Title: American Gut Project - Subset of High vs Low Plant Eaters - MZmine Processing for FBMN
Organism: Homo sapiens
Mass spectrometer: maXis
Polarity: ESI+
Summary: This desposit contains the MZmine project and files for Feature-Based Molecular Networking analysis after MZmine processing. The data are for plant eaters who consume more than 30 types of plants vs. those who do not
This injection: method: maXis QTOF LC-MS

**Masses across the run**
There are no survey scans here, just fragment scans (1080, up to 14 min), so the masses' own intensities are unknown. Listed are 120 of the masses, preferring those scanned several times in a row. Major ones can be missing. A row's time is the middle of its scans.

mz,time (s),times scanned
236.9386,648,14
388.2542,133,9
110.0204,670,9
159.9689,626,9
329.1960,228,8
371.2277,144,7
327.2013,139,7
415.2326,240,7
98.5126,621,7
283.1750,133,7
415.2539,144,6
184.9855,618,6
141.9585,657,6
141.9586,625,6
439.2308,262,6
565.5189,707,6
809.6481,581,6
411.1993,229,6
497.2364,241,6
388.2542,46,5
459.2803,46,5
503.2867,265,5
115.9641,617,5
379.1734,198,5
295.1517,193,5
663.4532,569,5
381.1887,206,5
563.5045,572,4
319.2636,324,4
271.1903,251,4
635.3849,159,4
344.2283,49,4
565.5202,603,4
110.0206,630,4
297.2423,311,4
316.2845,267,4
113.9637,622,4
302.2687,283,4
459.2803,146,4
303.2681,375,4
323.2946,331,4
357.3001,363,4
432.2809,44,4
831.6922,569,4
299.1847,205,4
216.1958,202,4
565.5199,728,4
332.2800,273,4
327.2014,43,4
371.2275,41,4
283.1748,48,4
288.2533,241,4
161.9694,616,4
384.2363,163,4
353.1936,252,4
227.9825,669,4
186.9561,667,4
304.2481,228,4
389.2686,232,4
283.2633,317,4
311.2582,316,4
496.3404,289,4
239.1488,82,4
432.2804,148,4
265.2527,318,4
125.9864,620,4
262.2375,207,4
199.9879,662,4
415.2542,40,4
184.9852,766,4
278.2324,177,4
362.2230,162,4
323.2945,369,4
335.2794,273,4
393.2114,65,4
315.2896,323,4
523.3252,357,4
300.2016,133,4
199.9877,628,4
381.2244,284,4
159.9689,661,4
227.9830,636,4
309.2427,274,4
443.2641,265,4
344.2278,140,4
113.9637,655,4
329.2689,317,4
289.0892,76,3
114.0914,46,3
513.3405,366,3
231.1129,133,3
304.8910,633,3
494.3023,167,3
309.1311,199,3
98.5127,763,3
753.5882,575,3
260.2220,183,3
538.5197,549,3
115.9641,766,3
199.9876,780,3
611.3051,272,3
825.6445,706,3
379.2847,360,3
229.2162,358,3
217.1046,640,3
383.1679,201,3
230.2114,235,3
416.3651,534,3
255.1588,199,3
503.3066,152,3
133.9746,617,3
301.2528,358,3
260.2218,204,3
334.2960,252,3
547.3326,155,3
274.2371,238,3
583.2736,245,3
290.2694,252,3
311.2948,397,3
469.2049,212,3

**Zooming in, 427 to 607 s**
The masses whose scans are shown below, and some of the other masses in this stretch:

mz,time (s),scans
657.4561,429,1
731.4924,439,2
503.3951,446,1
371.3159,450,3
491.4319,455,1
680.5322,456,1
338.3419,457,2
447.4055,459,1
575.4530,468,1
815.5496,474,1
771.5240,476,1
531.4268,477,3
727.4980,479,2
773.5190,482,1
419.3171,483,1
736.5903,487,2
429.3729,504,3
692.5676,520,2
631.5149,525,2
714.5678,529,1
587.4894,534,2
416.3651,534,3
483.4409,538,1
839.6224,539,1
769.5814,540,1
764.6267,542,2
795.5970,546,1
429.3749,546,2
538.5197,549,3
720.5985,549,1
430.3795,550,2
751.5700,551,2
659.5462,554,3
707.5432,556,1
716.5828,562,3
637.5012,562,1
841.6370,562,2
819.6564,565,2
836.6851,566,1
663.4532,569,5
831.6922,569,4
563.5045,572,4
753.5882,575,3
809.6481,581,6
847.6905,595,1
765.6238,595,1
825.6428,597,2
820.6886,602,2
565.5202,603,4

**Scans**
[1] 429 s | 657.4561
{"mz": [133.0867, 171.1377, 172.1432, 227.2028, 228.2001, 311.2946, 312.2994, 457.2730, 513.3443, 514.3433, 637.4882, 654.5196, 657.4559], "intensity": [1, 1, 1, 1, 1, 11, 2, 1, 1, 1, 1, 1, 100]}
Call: Tentatively CCCCCCCCCCCC(=O)OCCOCCOCCOCCOCCOCCOCCOC(=O)CCCCCCC or a related isomer (C34H66O10, [M+Na]+). This ion alone may not settle the call.
Peaks:
  657.4559 precursor
  311.2946 C20H39O2+
  171.1377 C10H19O2+

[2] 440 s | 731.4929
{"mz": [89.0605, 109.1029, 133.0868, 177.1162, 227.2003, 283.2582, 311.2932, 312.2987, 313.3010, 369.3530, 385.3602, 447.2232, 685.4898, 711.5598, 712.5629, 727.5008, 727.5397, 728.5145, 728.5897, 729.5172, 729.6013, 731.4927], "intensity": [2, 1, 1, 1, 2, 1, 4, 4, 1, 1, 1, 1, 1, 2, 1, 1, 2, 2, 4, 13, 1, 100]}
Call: Unassigned.

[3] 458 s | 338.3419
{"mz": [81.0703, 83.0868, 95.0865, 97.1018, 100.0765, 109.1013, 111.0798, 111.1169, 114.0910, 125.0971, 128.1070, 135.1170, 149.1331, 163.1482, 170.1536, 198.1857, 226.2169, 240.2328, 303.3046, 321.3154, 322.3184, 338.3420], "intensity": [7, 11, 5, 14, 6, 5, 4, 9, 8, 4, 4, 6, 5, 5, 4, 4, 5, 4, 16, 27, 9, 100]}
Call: A weak lead: FA 22:1 amide, C22H43NO, [M+H]+.
Peaks:
  338.3420 precursor
  321.3154 C22H41O+ (loss of NH3)
  303.3046 C22H39+ (loss of H2O + NH3)
  240.2328 C15H30NO+ (loss of C7H14)
  226.2169 C14H28NO+ (loss of C8H16)
  198.1857 C12H24NO+ (loss of C10H20)
  170.1536 C10H20NO+ (loss of C12H24)
  163.1482 C12H19+
  149.1331 C11H17+
  135.1170 C10H15+
  128.1070 C7H14NO+
  125.0971 C8H13O+
  114.0910 C6H12NO+
  111.1169 C8H15+
  111.0798 C7H11O+
  109.1013 C8H13+
  100.0765 C5H10NO+
  97.1018 C7H13+
  95.0865 C7H11+
  81.0703 C6H9+

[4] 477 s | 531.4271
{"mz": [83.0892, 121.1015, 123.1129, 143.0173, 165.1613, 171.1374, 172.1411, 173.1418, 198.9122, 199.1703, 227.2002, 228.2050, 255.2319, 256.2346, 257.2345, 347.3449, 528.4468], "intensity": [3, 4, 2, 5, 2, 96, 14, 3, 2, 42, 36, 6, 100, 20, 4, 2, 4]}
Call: Ion formula probably C30H59O7+.
Peaks:
  255.2319 C16H31O2+
  227.2002 C14H27O2+
  199.1703 C12H23O2+
  171.1374 C10H19O2+
  121.1015 C9H13+
Candidates for C30H58O7 [M+H]+, with the chance of each:
  48% CCCCCCCCCCCC(=O)OCCOCCOCCOCCOC(=O)CCCCCCCCC
  52% other

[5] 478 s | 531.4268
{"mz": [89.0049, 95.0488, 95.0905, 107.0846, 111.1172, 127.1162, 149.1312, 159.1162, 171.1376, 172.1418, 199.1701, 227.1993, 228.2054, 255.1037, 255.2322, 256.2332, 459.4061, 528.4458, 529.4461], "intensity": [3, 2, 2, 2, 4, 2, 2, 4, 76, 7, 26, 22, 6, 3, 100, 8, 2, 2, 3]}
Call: Ion formula probably C30H59O7+.
Peaks:
  255.2322 C16H31O2+
  199.1701 C12H23O2+
  171.1376 C10H19O2+
Candidates for C30H58O7 [M+H]+, with the chance of each:
  48% CCCCCCCCCCCC(=O)OCCOCCOCCOCCOC(=O)CCCCCCCCC
  52% other

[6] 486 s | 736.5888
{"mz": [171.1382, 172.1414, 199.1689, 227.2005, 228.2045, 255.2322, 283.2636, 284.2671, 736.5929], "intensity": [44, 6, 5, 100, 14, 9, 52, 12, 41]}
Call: Low-mass fragments fit 171.1382 C10H19O2+. Formula candidates: C47H78NO5+, score 0.40.

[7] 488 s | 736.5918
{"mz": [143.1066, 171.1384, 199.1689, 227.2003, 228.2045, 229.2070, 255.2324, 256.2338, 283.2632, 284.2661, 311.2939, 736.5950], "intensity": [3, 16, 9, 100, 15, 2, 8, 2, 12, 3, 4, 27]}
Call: C40H82NO10+; most likely C40H78O10 as [M+NH4]+. No structure assigned. Class: Glycerolipids. This scan alone may not settle the call.
Peaks:
  736.5950 precursor
  311.2939 C20H39O2+
  283.2632 C18H35O2+
  255.2324 C16H31O2+
  227.2003 C14H27O2+
  199.1689 C12H23O2+
  171.1384 C10H19O2+
Candidates for C40H78O10 [M+NH4]+, with the chance of each:
  15% CCCCCCCCCCCCCC(=O)OCCOCCOCCOCCOCCOCCOCCOC(=O)CCCCCCCCCCC (in silico)
  85% other

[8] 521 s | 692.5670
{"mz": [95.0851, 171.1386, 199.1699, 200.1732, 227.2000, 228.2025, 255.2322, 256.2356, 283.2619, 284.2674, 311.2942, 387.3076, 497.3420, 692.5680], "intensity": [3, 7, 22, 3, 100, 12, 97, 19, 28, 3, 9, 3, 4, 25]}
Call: C38H78NO9+; most likely C38H74O9 as [M+NH4]+. No structure assigned.
Peaks:
  692.5680 precursor
  311.2942 C20H39O2+
  255.2322 C16H31O2+
  227.2000 C14H27O2+
  199.1699 C12H23O2+
  171.1386 C10H19O2+
Candidates for C38H74O9 [M+NH4]+, with the chance of each:
  22% CCCCCCCCCCCCCC(=O)OCCOCCOCCOCCOCCOCCOC(=O)CCCCCCCCCCC (in silico)
  78% other

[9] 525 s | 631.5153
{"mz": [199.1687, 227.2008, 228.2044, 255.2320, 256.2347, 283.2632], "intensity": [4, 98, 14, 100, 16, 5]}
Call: Formula candidates: C36H71O8+, score 0.24.

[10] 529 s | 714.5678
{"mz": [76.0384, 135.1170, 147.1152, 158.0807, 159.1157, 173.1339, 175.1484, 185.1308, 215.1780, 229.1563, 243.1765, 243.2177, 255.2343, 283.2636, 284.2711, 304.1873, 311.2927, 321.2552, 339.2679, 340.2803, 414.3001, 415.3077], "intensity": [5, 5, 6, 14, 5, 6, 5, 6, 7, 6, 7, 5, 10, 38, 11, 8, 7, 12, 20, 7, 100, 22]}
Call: C44H76NO6+; most likely C44H75NO6 as [M+H]+. No structure assigned. Class: Steroids and steroid derivatives.
Peaks:
  415.3077 C26H41NO3+•
  414.3001 C26H40NO3+
  339.2679 C24H35O+
  283.2636 C18H35O2+
  175.1484 C13H19+
  158.0807 C7H12NO3+
  135.1170 C10H15+
  76.0384 C2H6NO2+
Candidates for C44H75NO6 [M+H]+, with the chance of each:
  10% CCCCCCCCC=CCCCCCCCC(=O)OC1CCC2(C)C(CCC3C2CC(O)C2(C)C(C(C)CCC(=O)NCC(=O)O)CCC32)C1 (in silico)
  3% CCCCCCCCC=CCCCCCCCC(=O)OC1CC2C(CCC3CC(O)CCC32C)C2CCC(C(C)CCC(=O)NCC(=O)O)C12C (in silico)
  87% other

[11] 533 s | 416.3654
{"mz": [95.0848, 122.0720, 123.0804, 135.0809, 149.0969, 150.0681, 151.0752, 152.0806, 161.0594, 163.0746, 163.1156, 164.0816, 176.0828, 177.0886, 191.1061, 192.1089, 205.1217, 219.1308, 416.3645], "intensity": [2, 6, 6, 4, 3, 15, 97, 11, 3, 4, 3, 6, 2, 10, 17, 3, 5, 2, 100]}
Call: Low-mass fragments fit 123.0804 C8H11O+. Formula candidates: C24H51NO2P+, score 0.12.

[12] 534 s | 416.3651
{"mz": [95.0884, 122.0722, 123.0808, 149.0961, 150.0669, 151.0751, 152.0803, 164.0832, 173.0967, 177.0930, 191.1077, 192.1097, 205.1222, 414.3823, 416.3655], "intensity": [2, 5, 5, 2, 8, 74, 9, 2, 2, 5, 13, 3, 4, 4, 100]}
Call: Low-mass fragments fit 123.0808 C8H11O+. Formula candidates: C24H51NO2P+, score 0.12.

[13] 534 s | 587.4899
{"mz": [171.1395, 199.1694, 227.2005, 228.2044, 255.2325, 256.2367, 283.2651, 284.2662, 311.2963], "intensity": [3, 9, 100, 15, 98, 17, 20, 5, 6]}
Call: Ion formula probably C34H67O7+.
Peaks:
  255.2325 C16H31O2+
  227.2005 C14H27O2+
  199.1694 C12H23O2+

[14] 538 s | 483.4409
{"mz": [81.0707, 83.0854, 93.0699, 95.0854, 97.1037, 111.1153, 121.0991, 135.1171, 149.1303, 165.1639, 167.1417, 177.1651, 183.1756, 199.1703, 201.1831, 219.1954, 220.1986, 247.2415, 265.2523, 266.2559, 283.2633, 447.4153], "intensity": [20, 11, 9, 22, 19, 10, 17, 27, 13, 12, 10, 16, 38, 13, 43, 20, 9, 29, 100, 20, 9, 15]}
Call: Tentatively 12-dodecanoyloxyoctadecanoic acid, CCCCCCCCCCCC(=O)OC(CCCCCC)CCCCCCCCCCC(=O)O or a related isomer (C30H58O4, [M+H]+). Class: Fatty Acyls.
Peaks:
  283.2633 C18H35O2+
  265.2523 C18H33O+
  247.2415 C18H31+
  219.1954 C12H27O3+
  199.1703 C12H23O2+
  165.1639 C12H21+
  135.1171 C10H15+
  95.0854 C7H11+
  93.0699 C7H9+
  83.0854 C6H11+
  81.0707 C6H9+
Candidates for C30H58O4 [M+H]+, with the chance of each:
  10% FAHFA 30:0, CCCCCCCCCCCC(=O)OC(CCCCCCCCC)CCCCCCCC(=O)O
  10% 12-dodecanoyloxyoctadecanoic acid, CCCCCCCCCCCC(=O)OC(CCCCCC)CCCCCCCCCCC(=O)O
  4% 10-dodecanoyloxyoctadecanoic acid, CCCCCCCCCCCC(=O)OC(CCCCCCCC)CCCCCCCCC(=O)O
  76% other

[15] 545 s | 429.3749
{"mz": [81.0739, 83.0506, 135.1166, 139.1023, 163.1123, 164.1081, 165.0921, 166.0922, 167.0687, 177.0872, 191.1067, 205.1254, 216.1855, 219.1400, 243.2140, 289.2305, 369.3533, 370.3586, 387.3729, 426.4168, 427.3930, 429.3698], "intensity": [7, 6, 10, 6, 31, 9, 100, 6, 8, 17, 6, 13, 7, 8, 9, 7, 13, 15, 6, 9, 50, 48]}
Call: Neutral losses: C2H4O2 to 369.3533. Low-mass fragments fit 163.1123 C11H15O+, 135.1166 C10H15+.

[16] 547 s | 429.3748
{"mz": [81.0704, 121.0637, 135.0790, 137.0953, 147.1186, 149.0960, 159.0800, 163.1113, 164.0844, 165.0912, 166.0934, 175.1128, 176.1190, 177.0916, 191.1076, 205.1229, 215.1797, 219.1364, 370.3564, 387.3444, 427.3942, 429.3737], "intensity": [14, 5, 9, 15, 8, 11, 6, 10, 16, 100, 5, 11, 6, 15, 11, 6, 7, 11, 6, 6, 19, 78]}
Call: Low-mass fragments fit 149.0960 C10H13O+, 81.0704 C6H9+.

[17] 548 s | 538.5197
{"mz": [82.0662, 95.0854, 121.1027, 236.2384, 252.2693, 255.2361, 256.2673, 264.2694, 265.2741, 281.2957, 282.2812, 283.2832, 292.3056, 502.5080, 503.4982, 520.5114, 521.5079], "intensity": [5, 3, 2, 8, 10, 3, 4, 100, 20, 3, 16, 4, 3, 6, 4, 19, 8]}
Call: ceramide; Cer 18:1;O2/16:0; C34H67NO3; [M+H]+.
Peaks:
  264.2694 C18H34N+
  252.2693 C17H34N+
  236.2384 C16H30N+
  82.0662 C5H8N+

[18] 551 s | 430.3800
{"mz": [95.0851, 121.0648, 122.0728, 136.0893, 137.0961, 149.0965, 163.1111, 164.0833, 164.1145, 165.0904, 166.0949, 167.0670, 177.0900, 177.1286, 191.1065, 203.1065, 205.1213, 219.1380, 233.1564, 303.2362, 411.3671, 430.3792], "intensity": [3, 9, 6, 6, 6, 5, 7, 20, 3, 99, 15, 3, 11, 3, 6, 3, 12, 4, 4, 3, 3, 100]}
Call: Low-mass fragments fit 149.0965 C10H13O+, 137.0961 C9H13O+, 121.0648 C8H9O+.

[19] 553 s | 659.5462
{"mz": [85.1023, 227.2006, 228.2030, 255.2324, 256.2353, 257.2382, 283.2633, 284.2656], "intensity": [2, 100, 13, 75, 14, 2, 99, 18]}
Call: Ion formula probably C38H75O8+. This ion alone may not settle the call.
Peaks:
  283.2633 C18H35O2+
  255.2324 C16H31O2+
  227.2006 C14H27O2+

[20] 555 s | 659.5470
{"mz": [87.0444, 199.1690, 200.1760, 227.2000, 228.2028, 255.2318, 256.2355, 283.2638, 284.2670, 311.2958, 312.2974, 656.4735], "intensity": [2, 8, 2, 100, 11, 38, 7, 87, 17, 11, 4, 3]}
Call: [M+H]+ of C38H74O8; probably CCCCCCCCCCCCCCCC(=O)OCCOCCOCCOCCOCCOC(=O)CCCCCCCCCCC or a near isomer.
Peaks:
  311.2958 C20H39O2+
  283.2638 C18H35O2+
  255.2318 C16H31O2+
  227.2000 C14H27O2+
  199.1690 C12H23O2+

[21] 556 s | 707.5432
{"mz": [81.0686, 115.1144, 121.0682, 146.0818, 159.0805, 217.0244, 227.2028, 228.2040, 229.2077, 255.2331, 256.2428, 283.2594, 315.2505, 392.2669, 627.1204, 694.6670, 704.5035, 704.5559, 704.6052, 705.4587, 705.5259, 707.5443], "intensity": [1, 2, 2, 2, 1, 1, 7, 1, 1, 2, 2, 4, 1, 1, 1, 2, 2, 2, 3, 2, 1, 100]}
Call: Low-mass fragments fit 146.0818 C6H12NO3+.

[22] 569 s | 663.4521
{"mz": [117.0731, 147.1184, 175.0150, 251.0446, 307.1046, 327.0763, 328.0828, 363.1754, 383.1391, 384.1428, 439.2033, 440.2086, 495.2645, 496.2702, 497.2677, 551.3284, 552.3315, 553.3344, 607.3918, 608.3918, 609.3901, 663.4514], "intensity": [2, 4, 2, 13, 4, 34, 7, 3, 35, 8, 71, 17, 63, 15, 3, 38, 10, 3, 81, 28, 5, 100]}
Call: Level 2: Tris(2,4-di-tert-butylphenyl)phosphate | C42H63O4P | [M+H]+ | CC(C)(C)c1ccc(OP(=O)(Oc2ccc(C(C)(C)C)cc2C(C)(C)C)Oc2ccc(C(C)(C)C)cc2C(C)(C)C)c(C(C)(C)C)c1. Class: Organic phosphoric acids and derivatives.
Peaks:
  663.4514 precursor
  607.3918 C38H56O4P+ (loss of C4H8)
  551.3284 C34H48O4P+ (loss of C8H16)
  439.2033 C26H32O4P+

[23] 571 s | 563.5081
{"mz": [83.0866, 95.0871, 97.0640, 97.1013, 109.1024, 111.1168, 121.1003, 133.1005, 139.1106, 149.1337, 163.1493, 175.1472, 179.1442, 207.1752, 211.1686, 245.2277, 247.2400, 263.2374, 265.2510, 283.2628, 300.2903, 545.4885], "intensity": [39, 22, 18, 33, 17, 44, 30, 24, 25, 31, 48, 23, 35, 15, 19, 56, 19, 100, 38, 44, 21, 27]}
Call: Low-mass fragments fit 111.1168 C8H15+, 97.1013 C7H13+.

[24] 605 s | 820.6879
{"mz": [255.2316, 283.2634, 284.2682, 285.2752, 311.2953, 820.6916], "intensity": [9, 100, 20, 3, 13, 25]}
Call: Ion formula probably C46H94NO10+.
Peaks:
  820.6916 precursor
  311.2953 C20H39O2+
  283.2634 C18H35O2+
  255.2316 C16H31O2+
Candidates for C46H90O10 [M+NH4]+, with the chance of each:
  33% CCCCCCCCCCCCCCCC(=O)OCCOCCOCCOCCOCCOCCOCCOC(=O)CCCCCCCCCCCCCCC
  67% other

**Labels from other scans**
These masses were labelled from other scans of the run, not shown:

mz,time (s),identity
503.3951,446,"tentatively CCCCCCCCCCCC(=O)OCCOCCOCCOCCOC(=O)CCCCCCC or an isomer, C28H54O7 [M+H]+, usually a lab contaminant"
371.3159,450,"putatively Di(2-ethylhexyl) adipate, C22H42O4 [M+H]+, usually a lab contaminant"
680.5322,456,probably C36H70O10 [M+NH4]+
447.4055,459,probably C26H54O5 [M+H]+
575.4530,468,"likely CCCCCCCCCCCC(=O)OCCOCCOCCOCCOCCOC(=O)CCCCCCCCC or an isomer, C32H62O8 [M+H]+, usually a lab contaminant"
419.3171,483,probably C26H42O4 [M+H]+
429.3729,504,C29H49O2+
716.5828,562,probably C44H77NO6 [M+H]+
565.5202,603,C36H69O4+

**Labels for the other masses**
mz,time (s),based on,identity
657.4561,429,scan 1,"tentatively CCCCCCCCCCCC(=O)OCCOCCOCCOCCOCCOCCOCCOC(=O)CCCCCCC or an isomer, C34H66O10 [M+Na]+, usually a lab contaminant"
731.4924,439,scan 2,unknown
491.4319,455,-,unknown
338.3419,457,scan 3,"tentatively FA 22:1 amide, C22H43NO [M+H]+, usually a lab contaminant"
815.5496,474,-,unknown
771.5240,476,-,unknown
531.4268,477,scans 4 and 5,tentatively C30H59O7+
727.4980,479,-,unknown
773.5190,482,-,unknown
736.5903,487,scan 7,probably C40H78O10 [M+NH4]+
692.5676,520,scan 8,probably C38H74O9 [M+NH4]+
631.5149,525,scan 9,unknown
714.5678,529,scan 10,probably C44H75NO6 [M+H]+
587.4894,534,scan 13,tentatively C34H67O7+
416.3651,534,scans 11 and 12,unknown
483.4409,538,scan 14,"tentatively 12-dodecanoyloxyoctadecanoic acid or an isomer, C30H58O4 [M+H]+"
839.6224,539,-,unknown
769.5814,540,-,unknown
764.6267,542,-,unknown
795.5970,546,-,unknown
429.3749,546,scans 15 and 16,unknown
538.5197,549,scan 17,"Cer 18:1;O2/16:0, C34H67NO3 [M+H]+"
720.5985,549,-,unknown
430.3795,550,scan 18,unknown
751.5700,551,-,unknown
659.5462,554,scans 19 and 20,"likely CCCCCCCCCCCCCCCC(=O)OCCOCCOCCOCCOCCOC(=O)CCCCCCCCCCC or an isomer, C38H74O8 [M+H]+, usually a lab contaminant"
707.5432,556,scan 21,unknown
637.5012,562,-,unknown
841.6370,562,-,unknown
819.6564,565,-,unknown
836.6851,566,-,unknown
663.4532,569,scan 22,"putatively Tris(2,4-di-tert-butylphenyl)phosphate, C42H63O4P [M+H]+, usually a lab contaminant"
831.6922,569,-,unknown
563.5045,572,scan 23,unknown
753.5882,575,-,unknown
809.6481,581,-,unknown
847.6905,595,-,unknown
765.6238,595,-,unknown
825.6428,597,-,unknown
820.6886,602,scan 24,tentatively C46H94NO10+